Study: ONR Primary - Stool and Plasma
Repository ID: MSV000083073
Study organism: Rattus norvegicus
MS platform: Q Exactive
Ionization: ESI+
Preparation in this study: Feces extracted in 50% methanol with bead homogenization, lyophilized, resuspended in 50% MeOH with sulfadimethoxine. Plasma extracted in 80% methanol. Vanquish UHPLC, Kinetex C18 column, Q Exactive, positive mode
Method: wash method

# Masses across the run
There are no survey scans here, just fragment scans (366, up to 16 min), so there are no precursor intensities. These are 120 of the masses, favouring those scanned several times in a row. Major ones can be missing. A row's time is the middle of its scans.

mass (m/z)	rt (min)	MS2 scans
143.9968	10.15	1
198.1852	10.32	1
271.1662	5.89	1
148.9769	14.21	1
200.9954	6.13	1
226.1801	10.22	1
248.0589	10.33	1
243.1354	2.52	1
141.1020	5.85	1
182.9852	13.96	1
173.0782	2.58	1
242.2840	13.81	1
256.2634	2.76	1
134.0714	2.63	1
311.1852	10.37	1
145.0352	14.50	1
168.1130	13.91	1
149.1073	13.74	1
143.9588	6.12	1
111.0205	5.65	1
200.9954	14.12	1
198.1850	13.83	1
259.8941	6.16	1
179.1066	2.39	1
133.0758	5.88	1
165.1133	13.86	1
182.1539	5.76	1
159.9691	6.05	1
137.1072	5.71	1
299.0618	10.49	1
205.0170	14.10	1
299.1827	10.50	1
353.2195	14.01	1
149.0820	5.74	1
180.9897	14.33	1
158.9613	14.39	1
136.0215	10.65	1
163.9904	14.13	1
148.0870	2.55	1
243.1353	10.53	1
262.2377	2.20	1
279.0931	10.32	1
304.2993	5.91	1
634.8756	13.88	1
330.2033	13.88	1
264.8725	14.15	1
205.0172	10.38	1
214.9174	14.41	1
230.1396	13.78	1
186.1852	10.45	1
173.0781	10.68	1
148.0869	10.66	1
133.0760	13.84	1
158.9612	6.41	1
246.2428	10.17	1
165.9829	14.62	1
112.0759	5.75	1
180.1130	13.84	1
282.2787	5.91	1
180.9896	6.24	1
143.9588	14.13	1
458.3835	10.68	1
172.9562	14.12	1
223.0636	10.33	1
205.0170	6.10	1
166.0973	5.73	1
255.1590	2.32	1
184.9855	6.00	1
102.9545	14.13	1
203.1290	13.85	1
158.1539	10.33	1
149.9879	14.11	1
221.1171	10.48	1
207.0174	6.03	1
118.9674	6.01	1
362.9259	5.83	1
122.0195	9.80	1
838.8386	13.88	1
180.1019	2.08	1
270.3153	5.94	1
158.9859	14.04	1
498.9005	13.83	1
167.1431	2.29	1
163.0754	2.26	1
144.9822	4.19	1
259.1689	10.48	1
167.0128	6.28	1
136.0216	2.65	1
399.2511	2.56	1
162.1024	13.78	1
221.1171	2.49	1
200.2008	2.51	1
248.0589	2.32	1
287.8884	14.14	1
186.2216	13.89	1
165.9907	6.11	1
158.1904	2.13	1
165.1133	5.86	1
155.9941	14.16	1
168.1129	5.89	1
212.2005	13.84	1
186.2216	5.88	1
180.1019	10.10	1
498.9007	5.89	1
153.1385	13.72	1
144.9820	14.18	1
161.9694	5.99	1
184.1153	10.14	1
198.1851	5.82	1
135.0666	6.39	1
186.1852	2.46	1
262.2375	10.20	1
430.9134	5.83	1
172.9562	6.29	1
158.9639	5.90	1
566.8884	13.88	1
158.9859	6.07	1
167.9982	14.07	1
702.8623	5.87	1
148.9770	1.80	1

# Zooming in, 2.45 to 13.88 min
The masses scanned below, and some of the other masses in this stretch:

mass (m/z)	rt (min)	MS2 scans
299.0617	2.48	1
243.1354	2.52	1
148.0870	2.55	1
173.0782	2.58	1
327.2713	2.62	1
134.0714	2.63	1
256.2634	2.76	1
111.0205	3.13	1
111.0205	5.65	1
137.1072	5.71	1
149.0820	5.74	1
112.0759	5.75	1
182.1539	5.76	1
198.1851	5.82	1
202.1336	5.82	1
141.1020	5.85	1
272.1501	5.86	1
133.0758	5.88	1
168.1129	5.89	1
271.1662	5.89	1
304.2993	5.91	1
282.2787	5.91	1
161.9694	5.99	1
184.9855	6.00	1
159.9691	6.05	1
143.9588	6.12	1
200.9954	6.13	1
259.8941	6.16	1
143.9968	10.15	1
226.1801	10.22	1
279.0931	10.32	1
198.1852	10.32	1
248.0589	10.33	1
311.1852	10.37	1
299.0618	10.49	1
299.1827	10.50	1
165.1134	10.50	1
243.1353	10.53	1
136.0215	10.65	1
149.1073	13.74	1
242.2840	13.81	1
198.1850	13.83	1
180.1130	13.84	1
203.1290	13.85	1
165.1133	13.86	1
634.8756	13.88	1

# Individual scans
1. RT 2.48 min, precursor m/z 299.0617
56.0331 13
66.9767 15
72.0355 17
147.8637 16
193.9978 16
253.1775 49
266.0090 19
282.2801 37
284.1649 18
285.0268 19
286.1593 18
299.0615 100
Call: Best ion formula, uncertain: C12H16N2O3PS+.

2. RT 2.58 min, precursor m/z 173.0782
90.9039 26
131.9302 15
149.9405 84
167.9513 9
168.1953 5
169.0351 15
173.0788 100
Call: Best ion formula, uncertain: C6H14NaO4+. Some main peaks are unassigned, so the spectrum may be mixed.

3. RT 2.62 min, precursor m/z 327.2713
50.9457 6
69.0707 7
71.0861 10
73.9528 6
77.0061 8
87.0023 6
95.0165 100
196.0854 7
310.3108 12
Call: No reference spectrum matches. No formula scored well. Low-mass fragments fit 71.0861 C5H11+, 69.0707 C5H9+.

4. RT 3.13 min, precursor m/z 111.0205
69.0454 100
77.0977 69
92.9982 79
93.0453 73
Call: Likely formula C2H7O3P ([M+H]+, ion C2H8O3P+).

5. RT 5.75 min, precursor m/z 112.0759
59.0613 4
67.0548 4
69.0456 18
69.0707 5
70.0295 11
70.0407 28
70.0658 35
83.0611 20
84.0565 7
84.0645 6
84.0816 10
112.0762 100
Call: Likely formula C6H9NO ([M+H]+, ion C6H10NO+). Confidence 0.77.
Peaks: 112.0762: C6H10NO+ precursor; 84.0816: C5H10N+ (CO lost); 70.0658: C4H8N+ (C2H2O lost); 70.0295: C3H4NO+ (C3H6 lost); 69.0707: C5H9+ (HNCO lost); 67.0548: C5H7+ (CH3NO lost)

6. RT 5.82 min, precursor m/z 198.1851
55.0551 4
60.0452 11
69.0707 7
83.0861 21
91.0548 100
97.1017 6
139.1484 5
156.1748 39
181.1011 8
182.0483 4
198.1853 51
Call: Likely formula C12H23NO ([M+H]+, ion C12H24NO+). Confidence 0.86.
Peaks: 198.1853: C12H24NO+ precursor; 156.1748: C10H22N+ (C2H2O lost); 139.1484: C10H19+ (C2H5NO lost); 97.1017: C7H13+; 91.0548: C7H7+; 83.0861: C6H11+; 69.0707: C5H9+; 60.0452: C2H6NO+; 55.0551: C4H7+

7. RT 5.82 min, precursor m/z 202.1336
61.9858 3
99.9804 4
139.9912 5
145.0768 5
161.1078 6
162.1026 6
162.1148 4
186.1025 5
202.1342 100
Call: Best ion formula, uncertain: C12H16N3+. Confidence 0.88.
Peaks: 202.1342: C12H16N3+ precursor; 186.1025: C11H12N3+ (CH4 lost); 162.1148: C10H14N2+•; 162.1026: C9H12N3+ (C3H4 lost); 161.1078: C10H13N2+ (C2H3N lost); 145.0768: C9H9N2+ (C3H7N lost)

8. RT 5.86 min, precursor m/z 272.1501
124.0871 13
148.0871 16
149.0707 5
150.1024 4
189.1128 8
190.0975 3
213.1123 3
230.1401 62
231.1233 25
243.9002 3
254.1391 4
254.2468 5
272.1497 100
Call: The ion is C14H18N5O+. This ion alone may not settle the call. Confidence 0.95.
Peaks: 272.1497: C14H18N5O+ precursor; 230.1401: C12H16N5+ (C2H2O lost); 190.0975: C10H12N3O+ (C4H6N2 lost); 189.1128: C10H13N4+ (C4H5NO lost); 150.1024: C8H12N3+; 149.0707: C8H9N2O+; 148.0871: C8H10N3+; 124.0871: C6H10N3+

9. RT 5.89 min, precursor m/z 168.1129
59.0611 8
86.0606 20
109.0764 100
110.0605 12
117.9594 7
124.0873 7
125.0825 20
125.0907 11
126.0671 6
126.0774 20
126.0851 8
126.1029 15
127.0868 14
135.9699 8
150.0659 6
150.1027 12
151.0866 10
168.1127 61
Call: Likely formula C8H13N3O ([M+H]+, ion C8H14N3O+). Confidence 0.85.
Peaks: 168.1127: C8H14N3O+ precursor; 151.0866: C8H11N2O+ (NH3 lost); 150.1027: C8H12N3+ (H2O lost); 127.0868: C6H11N2O+ (C2H3N lost); 126.1029: C6H12N3+ (C2H2O lost); 126.0671: C5H8N3O+ (C3H6 lost); 124.0873: C6H10N3+ (C2H4O lost); 110.0605: C6H8NO+ (C2H6N2 lost); 109.0764: C6H9N2+ (C2H5NO lost); 86.0606: C4H8NO+ (C4H6N2 lost); 59.0611: C2H7N2+

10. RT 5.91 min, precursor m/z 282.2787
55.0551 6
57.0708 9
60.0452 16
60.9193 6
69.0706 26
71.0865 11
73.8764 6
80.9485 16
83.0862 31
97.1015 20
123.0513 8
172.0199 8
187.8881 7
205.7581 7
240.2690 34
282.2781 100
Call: The ion is C18H36NO+. Confidence 1.00.
Structure candidates, most likely first: N-[(E)-hexadec-2-enyl]acetamide, CCCCCCCCCCCCCC=CCNC(C)=O as [M+H]+, p=0.44; N-[(2S,3R)-3-hydroxyhexadecan-2-yl]acetamide, CCCCCCCCCCCCCC(O)C(C)NC(C)=O as [M+H-H2O]+, p=0.08; something else, p=0.48
Peaks: 282.2781: C18H36NO+ precursor; 240.2690: C16H34N+ (C2H2O lost); 97.1015: C7H13+; 83.0862: C6H11+; 71.0865: C5H11+; 69.0706: C5H9+; 60.0452: C2H6NO+; 57.0708: C4H9+; 55.0551: C4H7+

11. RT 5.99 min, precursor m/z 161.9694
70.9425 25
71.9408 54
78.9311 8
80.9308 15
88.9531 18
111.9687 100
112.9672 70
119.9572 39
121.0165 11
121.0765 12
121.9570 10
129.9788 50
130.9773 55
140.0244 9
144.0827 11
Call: Reads as inorganic or metal-containing ion. Confidence 0.80.

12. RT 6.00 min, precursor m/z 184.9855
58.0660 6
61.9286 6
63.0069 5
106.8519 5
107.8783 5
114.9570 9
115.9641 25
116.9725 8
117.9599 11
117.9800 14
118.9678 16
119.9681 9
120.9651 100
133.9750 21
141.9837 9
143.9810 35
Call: Reads as inorganic or metal-containing ion. Confidence 0.80.

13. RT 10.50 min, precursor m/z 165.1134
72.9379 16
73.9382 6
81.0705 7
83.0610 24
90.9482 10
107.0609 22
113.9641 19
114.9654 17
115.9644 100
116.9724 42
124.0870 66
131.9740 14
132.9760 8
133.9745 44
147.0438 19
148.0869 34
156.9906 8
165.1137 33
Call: Best ion formula, uncertain: C8H13N4+. Some main peaks are unassigned, so the spectrum may be mixed.

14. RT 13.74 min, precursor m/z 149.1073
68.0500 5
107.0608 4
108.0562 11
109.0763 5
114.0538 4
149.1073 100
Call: Likely formula C9H12N2 ([M+H]+, ion C9H13N2+).

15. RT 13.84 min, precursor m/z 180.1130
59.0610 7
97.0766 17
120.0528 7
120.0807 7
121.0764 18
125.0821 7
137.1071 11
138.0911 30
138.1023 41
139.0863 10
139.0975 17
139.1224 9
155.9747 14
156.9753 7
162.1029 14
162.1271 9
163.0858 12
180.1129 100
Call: The ion is C9H14N3O+. Confidence 0.99.
Peaks: 180.1129: C9H14N3O+ precursor; 162.1029: C9H12N3+ (H2O lost); 139.0863: C7H11N2O+ (C2H3N lost); 138.1023: C7H12N3+ (C2H2O lost); 138.0911: C8H12NO+ (CH2N2 lost); 137.1071: C8H13N2+ (HNCO lost); 121.0764: C7H9N2+ (C2H5NO lost); 120.0807: C8H10N+ (CH4N2O lost); 97.0766: C5H9N2+ (C4H5NO lost); 59.0610: C2H7N2+

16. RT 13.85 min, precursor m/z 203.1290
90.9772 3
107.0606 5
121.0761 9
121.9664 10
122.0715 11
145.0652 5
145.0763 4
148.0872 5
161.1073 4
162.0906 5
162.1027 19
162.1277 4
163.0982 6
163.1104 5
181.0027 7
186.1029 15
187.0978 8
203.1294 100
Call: Best ion formula, uncertain: C11H15N4+. Confidence 0.72.
Peaks: 203.1294: C11H15N4+ precursor; 187.0978: C10H11N4+ (CH4 lost); 186.1029: C11H12N3+ (NH3 lost); 163.1104: C9H13N3+•; 163.0982: C8H11N4+ (C3H4 lost); 162.1027: C9H12N3+ (C2H3N lost); 162.0906: C8H10N4+•; 161.1073: C10H13N2+ (CH2N2 lost); 148.0872: C8H10N3+ (C3H5N lost); 145.0763: C9H9N2+ (C2H6N2 lost); 122.0715: C6H8N3+ (C5H7N lost); 121.0761: C7H9N2+ (C4H6N2 lost); 107.0606: C6H7N2+ (C5H8N2 lost)

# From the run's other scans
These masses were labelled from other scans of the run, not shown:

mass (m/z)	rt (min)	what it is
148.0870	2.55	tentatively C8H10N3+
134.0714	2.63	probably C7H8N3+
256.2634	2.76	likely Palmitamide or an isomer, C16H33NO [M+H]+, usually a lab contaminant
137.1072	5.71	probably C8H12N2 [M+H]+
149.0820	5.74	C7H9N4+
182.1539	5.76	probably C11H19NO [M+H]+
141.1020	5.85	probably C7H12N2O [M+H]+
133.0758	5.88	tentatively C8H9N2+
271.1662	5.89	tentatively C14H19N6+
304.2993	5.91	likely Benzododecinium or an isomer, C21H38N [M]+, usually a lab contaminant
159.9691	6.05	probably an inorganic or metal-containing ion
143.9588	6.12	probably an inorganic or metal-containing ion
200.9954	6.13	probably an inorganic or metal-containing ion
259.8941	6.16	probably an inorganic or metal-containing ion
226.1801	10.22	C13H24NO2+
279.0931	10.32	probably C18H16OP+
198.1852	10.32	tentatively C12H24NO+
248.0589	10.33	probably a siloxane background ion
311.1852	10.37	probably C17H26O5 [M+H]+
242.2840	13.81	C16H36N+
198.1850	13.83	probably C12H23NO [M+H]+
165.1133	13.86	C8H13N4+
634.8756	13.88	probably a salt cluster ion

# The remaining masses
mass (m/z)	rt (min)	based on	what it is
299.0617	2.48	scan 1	tentatively C12H16N2O3PS+
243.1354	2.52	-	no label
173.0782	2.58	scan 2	tentatively C6H14NaO4+ (the spectrum may be mixed)
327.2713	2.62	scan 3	no label
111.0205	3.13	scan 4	probably C2H7O3P [M+H]+
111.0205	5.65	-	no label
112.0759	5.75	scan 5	probably C6H9NO [M+H]+
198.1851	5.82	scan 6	probably C12H23NO [M+H]+
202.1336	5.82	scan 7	tentatively C12H16N3+
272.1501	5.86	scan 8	probably C14H18N5O+
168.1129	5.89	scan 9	probably C8H13N3O [M+H]+
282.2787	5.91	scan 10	C18H36NO+
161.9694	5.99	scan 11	probably an inorganic or metal-containing ion
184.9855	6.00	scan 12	probably an inorganic or metal-containing ion
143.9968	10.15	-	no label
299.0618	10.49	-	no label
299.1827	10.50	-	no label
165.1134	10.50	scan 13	tentatively C8H13N4+ (the spectrum may be mixed)
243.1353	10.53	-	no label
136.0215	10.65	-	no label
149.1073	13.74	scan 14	probably C9H12N2 [M+H]+
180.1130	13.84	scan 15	C9H14N3O+
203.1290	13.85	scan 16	tentatively C11H15N4+